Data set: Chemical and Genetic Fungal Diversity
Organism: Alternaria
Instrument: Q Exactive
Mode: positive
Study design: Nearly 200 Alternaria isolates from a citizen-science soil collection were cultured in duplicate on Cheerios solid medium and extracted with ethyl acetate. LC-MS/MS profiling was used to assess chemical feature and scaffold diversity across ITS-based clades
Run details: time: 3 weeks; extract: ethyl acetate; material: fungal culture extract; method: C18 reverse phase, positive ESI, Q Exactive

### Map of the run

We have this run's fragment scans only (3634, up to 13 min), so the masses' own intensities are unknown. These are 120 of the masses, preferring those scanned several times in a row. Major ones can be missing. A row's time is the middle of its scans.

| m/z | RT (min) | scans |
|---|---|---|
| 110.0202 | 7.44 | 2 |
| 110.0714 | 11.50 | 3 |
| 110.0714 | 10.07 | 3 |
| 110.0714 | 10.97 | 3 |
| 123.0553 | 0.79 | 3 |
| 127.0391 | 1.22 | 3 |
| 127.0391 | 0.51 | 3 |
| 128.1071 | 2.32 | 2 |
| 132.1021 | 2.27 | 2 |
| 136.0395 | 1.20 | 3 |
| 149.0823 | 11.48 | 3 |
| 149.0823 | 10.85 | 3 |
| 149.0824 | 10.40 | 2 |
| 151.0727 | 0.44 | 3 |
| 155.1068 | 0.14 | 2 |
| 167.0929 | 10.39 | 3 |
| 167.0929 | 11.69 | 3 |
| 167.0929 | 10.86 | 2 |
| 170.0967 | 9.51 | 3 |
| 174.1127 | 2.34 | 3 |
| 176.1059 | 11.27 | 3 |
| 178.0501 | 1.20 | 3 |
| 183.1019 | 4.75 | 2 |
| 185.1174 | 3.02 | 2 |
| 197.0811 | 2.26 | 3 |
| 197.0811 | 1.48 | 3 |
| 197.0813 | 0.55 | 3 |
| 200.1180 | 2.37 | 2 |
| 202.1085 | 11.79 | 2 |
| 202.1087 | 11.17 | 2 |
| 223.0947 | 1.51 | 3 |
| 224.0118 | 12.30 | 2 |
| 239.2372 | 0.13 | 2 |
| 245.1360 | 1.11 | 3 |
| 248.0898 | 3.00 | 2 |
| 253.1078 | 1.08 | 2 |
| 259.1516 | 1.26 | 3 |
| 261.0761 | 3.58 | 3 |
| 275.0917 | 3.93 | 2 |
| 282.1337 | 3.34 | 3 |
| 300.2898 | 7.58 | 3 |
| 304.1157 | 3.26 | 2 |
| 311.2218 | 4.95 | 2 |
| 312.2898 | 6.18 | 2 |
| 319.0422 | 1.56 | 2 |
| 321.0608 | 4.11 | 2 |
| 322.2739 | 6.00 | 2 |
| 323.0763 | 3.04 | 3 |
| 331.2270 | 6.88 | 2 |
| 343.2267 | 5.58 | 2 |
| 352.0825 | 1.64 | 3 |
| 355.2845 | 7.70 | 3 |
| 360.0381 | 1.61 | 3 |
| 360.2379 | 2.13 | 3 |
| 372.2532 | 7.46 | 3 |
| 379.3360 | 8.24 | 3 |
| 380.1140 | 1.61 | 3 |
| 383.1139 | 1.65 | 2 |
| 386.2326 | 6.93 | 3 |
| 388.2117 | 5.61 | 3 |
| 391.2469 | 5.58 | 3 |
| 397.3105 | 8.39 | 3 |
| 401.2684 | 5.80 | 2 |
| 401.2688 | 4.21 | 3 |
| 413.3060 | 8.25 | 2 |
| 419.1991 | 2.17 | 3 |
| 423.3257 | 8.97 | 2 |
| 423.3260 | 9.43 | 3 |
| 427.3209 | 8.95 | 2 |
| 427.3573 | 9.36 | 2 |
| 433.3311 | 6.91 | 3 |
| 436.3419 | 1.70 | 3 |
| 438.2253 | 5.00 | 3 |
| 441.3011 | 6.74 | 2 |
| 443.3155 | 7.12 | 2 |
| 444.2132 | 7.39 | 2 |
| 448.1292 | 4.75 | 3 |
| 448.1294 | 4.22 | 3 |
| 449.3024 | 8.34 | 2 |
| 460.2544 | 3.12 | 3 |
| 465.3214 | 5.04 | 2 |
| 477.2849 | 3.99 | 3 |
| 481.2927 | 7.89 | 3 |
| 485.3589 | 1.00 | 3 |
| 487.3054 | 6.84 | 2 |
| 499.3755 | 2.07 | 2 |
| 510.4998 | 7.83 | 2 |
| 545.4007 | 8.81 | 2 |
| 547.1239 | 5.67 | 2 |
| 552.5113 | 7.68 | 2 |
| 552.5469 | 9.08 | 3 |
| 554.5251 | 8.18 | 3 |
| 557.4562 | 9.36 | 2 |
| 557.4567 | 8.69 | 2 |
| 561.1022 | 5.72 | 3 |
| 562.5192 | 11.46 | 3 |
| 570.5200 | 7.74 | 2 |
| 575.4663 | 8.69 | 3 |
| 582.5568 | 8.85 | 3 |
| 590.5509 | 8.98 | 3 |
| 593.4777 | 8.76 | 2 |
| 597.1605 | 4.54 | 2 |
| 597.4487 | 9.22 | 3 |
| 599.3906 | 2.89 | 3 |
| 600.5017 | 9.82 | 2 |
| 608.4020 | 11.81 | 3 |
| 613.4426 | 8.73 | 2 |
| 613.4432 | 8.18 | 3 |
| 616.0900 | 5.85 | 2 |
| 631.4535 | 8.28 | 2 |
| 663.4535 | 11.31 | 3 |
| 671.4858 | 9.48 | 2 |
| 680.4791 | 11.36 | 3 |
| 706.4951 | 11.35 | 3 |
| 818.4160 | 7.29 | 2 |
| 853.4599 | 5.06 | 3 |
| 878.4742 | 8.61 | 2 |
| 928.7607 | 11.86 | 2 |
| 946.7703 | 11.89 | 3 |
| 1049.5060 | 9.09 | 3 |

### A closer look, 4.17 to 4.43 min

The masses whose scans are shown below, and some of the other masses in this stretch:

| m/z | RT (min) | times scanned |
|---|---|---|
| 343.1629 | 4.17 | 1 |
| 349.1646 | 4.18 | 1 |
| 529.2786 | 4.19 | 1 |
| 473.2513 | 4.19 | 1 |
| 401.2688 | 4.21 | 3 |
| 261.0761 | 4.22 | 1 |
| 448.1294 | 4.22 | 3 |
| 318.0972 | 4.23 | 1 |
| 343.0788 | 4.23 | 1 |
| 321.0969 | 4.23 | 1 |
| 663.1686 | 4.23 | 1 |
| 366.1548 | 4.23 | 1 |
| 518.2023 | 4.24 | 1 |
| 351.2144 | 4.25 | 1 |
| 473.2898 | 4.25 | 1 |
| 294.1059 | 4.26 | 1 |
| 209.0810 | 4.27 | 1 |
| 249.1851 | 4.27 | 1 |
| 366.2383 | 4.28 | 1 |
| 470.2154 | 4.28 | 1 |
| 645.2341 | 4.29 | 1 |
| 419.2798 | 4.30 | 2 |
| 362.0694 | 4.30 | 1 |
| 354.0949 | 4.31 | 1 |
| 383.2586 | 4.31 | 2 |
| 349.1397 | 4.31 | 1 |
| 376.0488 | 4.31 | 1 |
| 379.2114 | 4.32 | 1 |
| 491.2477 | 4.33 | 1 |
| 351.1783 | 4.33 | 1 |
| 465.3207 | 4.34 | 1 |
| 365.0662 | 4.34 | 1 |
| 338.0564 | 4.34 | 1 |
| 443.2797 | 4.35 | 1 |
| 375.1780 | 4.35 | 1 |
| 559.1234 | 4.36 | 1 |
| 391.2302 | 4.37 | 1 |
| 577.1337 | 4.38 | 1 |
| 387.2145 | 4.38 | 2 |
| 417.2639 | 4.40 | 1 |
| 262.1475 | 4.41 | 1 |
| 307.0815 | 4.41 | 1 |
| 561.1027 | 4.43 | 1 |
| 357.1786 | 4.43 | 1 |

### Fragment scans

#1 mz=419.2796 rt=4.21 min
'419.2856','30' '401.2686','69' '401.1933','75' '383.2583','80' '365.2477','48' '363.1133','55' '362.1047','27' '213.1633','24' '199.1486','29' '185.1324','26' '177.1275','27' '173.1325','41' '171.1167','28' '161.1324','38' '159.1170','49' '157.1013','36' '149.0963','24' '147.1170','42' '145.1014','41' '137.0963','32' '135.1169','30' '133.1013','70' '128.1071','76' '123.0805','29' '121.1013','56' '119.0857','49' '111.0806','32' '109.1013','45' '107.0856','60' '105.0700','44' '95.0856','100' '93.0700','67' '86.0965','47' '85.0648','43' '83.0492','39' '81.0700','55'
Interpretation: Precursor loses H2O to 401.2686, 2 H2O to 383.2583, 3 H2O to 365.2477. By mass alone: 173.1325 C13H17+, 171.1167 C13H15+, 161.1324 C12H17+, 159.1170 C12H15+, 157.1013 C12H13+, 149.0963 C10H13O+, 147.1170 C11H15+, 145.1014 C11H13+, 137.0963 C9H13O+, 135.1169 C10H15+, 133.1013 C10H13+, 128.1071 C7H14NO+, 123.0805 C8H11O+, 119.0857 C9H11+, 111.0806 C7H11O+, 109.1013 C8H13+, 107.0856 C8H11+, 105.0700 C8H9+, 95.0856 C7H11+, 93.0700 C7H9+, 86.0965 C5H12N+, 85.0648 C5H9O+, 83.0492 C5H7O+, 81.0700 C6H9+. Commonly read as 86.0965 (leucine or isoleucine immonium), though other structures fit.

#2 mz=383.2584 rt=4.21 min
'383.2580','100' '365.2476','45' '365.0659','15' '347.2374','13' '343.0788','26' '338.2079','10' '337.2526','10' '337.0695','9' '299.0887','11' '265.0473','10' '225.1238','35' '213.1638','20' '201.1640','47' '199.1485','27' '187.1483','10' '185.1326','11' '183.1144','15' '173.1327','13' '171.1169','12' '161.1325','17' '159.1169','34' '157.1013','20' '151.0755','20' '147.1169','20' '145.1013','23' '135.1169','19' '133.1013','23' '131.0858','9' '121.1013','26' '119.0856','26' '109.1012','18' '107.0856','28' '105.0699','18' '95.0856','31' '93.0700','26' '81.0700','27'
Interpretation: Ion formula probably C25H35O3+. (p = 0.86).
Peak assignments: 383.2580 C25H35O3+ precursor | 365.2476 C25H33O2+ loss of H2O | 347.2374 C25H31O+ loss of 2 H2O | 337.2526 C24H33O+ loss of CH2O2 | 213.1638 C16H21+ | 201.1640 C15H21+ | 199.1485 C15H19+ | 187.1483 C14H19+ | 185.1326 C14H17+ | 173.1327 C13H17+ | 171.1169 C13H15+ | 161.1325 C12H17+ | 159.1169 C12H15+ | 157.1013 C12H13+ | 151.0755 C9H11O2+ | 147.1169 C11H15+ | 145.1013 C11H13+ | 135.1169 C10H15+ | 133.1013 C10H13+ | 131.0858 C10H11+ | 119.0856 C9H11+ | 109.1012 C8H13+ | 107.0856 C8H11+ | 105.0699 C8H9+ | 95.0856 C7H11+ | 93.0700 C7H9+ | 81.0700 C6H9+

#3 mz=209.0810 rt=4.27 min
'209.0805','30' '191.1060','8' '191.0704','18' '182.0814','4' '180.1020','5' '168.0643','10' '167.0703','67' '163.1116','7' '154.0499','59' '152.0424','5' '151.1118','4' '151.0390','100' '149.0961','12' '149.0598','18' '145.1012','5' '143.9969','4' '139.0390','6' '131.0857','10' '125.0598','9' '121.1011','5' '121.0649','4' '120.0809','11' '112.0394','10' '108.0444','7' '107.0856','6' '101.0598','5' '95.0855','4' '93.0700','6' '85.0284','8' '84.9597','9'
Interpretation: Precursor loses H2O to 191.0704, C2H2O to 167.0703, C2H4O2 to 149.0598. By mass alone: 154.0499 C7H8NO3+, 149.0961 C10H13O+, 139.0390 C7H7O3+, 131.0857 C10H11+, 125.0598 C7H9O2+, 107.0856 C8H11+, 93.0700 C7H9+, 85.0284 C4H5O2+.

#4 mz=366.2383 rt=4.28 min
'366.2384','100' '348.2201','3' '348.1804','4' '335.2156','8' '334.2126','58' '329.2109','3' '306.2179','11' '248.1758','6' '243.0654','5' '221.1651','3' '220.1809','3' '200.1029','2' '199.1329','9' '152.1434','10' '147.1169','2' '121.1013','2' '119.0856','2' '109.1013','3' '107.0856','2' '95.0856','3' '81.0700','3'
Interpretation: Precursor loses CH4O to 334.2126, C2H4O2 to 306.2179. By mass alone: 152.1434 C10H18N+, 109.1013 C8H13+, 81.0700 C6H9+.

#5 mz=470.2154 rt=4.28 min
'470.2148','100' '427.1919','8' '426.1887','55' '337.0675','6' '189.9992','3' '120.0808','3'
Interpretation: Ion C24H33NNaO7+, likely [M+Na]+ of C24H33NO7; structure open. (p = 0.77).
Peak assignments: 470.2148 C24H33NNaO7+ precursor | 426.1887 C22H29NNaO6+ loss of C2H4O | 189.9992 C5H4NO7+ | 120.0808 C8H10N+

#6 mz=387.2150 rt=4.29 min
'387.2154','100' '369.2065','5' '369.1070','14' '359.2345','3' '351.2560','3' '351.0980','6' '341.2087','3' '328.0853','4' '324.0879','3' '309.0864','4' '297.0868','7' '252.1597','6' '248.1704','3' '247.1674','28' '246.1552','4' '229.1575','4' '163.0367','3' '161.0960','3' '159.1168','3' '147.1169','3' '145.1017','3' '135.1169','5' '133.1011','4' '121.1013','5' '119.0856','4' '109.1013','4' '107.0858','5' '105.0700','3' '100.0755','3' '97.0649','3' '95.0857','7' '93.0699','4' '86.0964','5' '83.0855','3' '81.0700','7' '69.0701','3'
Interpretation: Precursor loses CH2O2 to 341.2087. By mass alone: 159.1168 C12H15+, 147.1169 C11H15+, 145.1017 C11H13+, 135.1169 C10H15+, 133.1011 C10H13+, 119.0856 C9H11+, 109.1013 C8H13+, 107.0858 C8H11+, 105.0700 C8H9+, 100.0755 C5H10NO+, 97.0649 C6H9O+, 95.0857 C7H11+, 93.0699 C7H9+, 86.0964 C5H12N+, 83.0855 C6H11+, 81.0700 C6H9+, 69.0701 C5H9+. Commonly read as 86.0964 (leucine or isoleucine immonium), though other structures fit.

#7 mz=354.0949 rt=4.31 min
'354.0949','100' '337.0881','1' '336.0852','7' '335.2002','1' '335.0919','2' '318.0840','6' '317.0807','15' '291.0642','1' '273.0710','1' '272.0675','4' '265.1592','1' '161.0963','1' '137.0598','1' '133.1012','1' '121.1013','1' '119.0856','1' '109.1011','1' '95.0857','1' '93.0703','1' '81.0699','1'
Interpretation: Ion formula probably C17H17NNaO6+. This scan alone may not settle the call.

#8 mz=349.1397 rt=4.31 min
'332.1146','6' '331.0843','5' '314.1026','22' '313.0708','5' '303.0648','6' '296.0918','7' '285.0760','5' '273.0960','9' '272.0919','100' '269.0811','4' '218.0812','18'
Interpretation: Ion formula probably C17H21N2O6+. (p = 0.68).
Peak assignments: 314.1026 C17H16NO5+ loss of H2O + NH3 | 296.0918 C17H14NO4+ loss of 2 H2O + NH3 | 285.0760 C16H13O5+ | 272.0919 C15H14NO4+ loss of C2H7NO2 | 269.0811 C16H13O4+ | 218.0812 C12H12NO3+

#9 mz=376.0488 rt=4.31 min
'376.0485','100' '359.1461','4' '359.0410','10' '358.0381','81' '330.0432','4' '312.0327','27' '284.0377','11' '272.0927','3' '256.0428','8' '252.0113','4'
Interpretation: Ion C17H14NO7S+, likely [M+H]+ of C17H13NO7S; structure open. (p = 0.82).
Peak assignments: 376.0485 C17H14NO7S+ precursor | 358.0381 C17H12NO6S+ loss of H2O | 330.0432 C16H12NO5S+ loss of CH2O2 | 312.0327 C16H10NO4S+ loss of CH2O2 + H2O | 284.0377 C15H10NO3S+ loss of C2H4O4 | 272.0927 C15H14NO4+ | 256.0428 C14H10NO2S+

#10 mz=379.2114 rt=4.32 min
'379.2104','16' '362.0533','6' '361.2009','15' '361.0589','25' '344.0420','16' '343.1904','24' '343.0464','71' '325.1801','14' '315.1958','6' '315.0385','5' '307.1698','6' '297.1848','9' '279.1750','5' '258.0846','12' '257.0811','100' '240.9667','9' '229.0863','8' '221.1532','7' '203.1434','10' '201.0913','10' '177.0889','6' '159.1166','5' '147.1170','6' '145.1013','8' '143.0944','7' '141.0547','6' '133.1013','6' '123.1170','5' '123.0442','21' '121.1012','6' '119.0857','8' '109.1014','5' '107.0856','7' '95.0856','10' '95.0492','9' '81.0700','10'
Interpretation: Ion formula C21H31O6+; adduct and structure open. This scan alone may not settle the call. Much of the strong signal is not assigned to this ion.

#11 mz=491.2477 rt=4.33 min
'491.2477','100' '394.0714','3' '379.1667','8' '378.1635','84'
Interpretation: Ion formula probably C26H36NO8+. The selected precursor is its M+1 isotope peak.

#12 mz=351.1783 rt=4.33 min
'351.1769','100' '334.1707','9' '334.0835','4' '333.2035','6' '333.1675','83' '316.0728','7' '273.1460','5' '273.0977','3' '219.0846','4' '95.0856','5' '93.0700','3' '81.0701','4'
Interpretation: Ion C17H28NaO6+, likely [M+Na]+ of C17H28O6; structure open. (p = 0.76).
Peak assignments: 351.1769 C17H28NaO6+ precursor | 333.1675 C17H26NaO5+ loss of H2O | 273.1460 C15H22NaO3+ loss of C2H6O3 | 219.0846 C7H16NaO6+ | 95.0856 C7H11+ | 93.0700 C7H9+ | 81.0701 C6H9+

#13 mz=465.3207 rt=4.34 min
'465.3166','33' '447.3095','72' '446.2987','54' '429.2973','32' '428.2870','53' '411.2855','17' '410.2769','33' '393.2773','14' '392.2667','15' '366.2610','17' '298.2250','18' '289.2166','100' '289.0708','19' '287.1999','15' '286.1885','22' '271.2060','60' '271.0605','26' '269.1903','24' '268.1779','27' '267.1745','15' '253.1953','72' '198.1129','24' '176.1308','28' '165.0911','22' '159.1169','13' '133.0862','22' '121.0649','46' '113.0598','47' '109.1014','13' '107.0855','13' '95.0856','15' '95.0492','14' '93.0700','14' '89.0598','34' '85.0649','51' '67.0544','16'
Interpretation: Ion C27H45O6+, likely [M+H]+ of C27H44O6; structure open. (p = 0.87).
Peak assignments: 465.3166 C27H45O6+ precursor | 447.3095 C27H43O5+ loss of H2O | 289.2166 C19H29O2+ | 287.1999 C19H27O2+ | 271.2060 C19H27O+ | 253.1953 C19H25+ | 165.0911 C10H13O2+ | 159.1169 C12H15+ | 121.0649 C8H9O+ | 113.0598 C6H9O2+ | 109.1014 C8H13+ | 107.0855 C8H11+ | 95.0856 C7H11+ | 95.0492 C6H7O+ | 93.0700 C7H9+ | 85.0649 C5H9O+ | 67.0544 C5H7+

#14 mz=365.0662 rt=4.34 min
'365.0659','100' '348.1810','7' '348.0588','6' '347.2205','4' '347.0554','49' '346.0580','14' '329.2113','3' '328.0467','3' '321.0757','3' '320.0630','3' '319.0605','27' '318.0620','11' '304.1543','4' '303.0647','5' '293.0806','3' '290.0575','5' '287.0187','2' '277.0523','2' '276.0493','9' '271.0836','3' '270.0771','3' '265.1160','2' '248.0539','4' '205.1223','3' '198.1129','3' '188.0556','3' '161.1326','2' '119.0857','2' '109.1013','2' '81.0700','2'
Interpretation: Ion C20H13O7+, likely [M+H]+ of C20H12O7; structure open. (p = 0.87).
Peak assignments: 365.0659 C20H13O7+ precursor | 347.0554 C20H11O6+ loss of H2O | 321.0757 C19H13O5+ loss of CO2 | 319.0605 C19H11O5+ loss of CH2O2 | 303.0647 C19H11O4+ loss of CH2O3 | 293.0806 C18H13O4+ loss of C2O3

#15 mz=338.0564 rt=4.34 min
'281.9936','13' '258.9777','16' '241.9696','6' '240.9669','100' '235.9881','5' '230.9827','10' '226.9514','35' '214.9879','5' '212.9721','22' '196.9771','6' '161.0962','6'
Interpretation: Likely inorganic or metal-containing ion. (p = 0.80)

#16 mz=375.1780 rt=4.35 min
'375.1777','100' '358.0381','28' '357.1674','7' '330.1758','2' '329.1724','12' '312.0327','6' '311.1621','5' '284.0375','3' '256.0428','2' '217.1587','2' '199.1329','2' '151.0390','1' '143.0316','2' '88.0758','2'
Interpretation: Ion formula probably C19H28NaO6+.

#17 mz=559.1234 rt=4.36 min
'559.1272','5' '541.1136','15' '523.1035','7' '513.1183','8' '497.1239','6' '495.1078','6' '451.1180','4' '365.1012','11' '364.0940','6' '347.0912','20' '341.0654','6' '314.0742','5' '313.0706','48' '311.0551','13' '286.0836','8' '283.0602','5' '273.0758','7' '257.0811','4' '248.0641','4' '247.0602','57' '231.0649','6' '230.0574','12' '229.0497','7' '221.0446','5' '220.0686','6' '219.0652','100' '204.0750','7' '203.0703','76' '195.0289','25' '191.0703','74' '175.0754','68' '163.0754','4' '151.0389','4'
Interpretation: Ion C30H23O11+, likely [M+H]+ of C30H22O11; structure open. (p = 0.89).
Peak assignments: 559.1272 C30H23O11+ precursor | 541.1136 C30H21O10+ loss of H2O | 523.1035 C30H19O9+ loss of 2 H2O | 513.1183 C29H21O9+ loss of CH2O2 | 497.1239 C29H21O8+ loss of CH2O3 | 495.1078 C29H19O8+ loss of CH2O2 + H2O | 451.1180 C28H19O6+ | 365.1012 C21H17O6+ | 347.0912 C21H15O5+ | 341.0654 C18H13O7+ | 313.0706 C17H13O6+ | 311.0551 C17H11O6+ | 283.0602 C16H11O5+ | 273.0758 C15H13O5+ | 257.0811 C15H13O4+ | 247.0602 C13H11O5+ | 231.0649 C13H11O4+ | 230.0574 C13H10O4+• | 229.0497 C13H9O4+ | 221.0446 C11H9O5+ | 219.0652 C12H11O4+ | 203.0703 C12H11O3+ | 195.0289 C9H7O5+ | 191.0703 C11H11O3+ | 175.0754 C11H11O2+ | 163.0754 C10H11O2+ | 151.0389 C8H7O3+

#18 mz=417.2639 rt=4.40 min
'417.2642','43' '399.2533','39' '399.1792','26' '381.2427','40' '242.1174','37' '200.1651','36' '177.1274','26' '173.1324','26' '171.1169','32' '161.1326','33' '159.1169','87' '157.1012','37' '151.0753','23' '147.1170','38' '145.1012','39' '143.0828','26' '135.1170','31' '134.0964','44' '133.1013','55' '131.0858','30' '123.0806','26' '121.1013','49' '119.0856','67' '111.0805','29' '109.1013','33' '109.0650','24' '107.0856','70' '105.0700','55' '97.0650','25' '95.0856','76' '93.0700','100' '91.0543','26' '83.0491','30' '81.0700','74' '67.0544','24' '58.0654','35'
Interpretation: Ion C25H37O5+, likely [M+H]+ of C25H36O5; structure open. (p = 0.76).
Peak assignments: 417.2642 C25H37O5+ precursor | 399.2533 C25H35O4+ loss of H2O | 381.2427 C25H33O3+ loss of 2 H2O | 177.1274 C12H17O+ | 173.1324 C13H17+ | 171.1169 C13H15+ | 161.1326 C12H17+ | 159.1169 C12H15+ | 157.1012 C12H13+ | 151.0753 C9H11O2+ | 147.1170 C11H15+ | 145.1012 C11H13+ | 135.1170 C10H15+ | 133.1013 C10H13+ | 131.0858 C10H11+ | 123.0806 C8H11O+ | 119.0856 C9H11+ | 111.0805 C7H11O+ | 109.1013 C8H13+ | 109.0650 C7H9O+ | 107.0856 C8H11+ | 105.0700 C8H9+ | 97.0650 C6H9O+ | 95.0856 C7H11+ | 93.0700 C7H9+ | 91.0543 C7H7+ | 83.0491 C5H7O+ | 81.0700 C6H9+ | 67.0544 C5H7+

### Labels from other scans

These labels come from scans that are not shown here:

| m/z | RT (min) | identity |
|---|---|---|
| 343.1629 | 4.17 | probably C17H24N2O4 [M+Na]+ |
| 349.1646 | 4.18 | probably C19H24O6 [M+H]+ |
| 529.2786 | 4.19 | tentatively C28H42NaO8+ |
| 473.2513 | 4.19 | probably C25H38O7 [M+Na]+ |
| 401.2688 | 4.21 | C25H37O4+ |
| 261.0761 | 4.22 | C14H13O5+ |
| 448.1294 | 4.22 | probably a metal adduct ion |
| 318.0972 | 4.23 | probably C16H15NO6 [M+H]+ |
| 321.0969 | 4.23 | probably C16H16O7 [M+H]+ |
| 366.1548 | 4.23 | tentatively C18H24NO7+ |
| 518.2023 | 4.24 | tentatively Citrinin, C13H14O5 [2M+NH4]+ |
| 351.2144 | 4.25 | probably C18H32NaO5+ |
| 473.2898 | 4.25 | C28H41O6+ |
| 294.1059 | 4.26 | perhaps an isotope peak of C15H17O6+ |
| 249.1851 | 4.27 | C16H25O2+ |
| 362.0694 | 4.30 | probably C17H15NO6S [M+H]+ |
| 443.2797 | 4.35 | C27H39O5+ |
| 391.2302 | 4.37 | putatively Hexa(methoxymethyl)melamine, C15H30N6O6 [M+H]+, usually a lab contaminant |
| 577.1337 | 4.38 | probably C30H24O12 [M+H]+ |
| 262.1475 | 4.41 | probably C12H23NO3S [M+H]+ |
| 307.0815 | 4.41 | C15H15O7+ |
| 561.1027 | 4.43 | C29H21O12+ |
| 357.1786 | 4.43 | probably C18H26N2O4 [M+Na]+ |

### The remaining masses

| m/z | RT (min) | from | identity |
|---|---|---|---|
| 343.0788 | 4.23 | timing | probably [M+Na]+ of the molecule that gives 321.0969 (C16H16O7) |
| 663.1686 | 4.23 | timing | probably [2M+Na]+ of the molecule that gives 321.0969 (C16H16O7) |
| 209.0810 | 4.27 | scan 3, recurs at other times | no label (perhaps background, or a peak's tail) |
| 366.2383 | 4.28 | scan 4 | no label |
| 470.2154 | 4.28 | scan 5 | probably C24H33NO7 [M+Na]+ |
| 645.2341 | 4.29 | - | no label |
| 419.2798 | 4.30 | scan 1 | no label |
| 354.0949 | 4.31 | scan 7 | tentatively C17H17NNaO6+ |
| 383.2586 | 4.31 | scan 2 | tentatively C25H35O3+ |
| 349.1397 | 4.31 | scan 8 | tentatively C17H21N2O6+ |
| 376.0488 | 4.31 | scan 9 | probably C17H13NO7S [M+H]+ |
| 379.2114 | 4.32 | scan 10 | probably C21H31O6+ (the spectrum may be mixed) |
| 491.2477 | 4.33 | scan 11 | perhaps an isotope peak of C26H36NO8+ |
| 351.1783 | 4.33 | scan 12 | probably C17H28O6 [M+Na]+ |
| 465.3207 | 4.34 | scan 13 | probably C27H44O6 [M+H]+ |
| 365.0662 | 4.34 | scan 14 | probably C20H12O7 [M+H]+ |
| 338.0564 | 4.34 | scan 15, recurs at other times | probably an inorganic or metal-containing ion (perhaps background, or a peak's tail) |
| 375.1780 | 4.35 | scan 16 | tentatively C19H28NaO6+ |
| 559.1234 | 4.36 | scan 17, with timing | probably [M+H-H2O]+ of the molecule that gives 577.1337 (C30H24O12) |
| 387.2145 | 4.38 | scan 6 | no label |
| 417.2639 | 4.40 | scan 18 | probably C25H36O5 [M+H]+ |

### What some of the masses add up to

- At 4.23 min, 3 masses probably come from one molecule, C16H16O7: 321.0969 [M+H]+, 343.0788 [M+Na]+ and 663.1686 [2M+Na]+.
- At 4.38 min, 2 masses probably come from one molecule, C30H24O12: 577.1337 [M+H]+ and 559.1234 [M+H-H2O]+.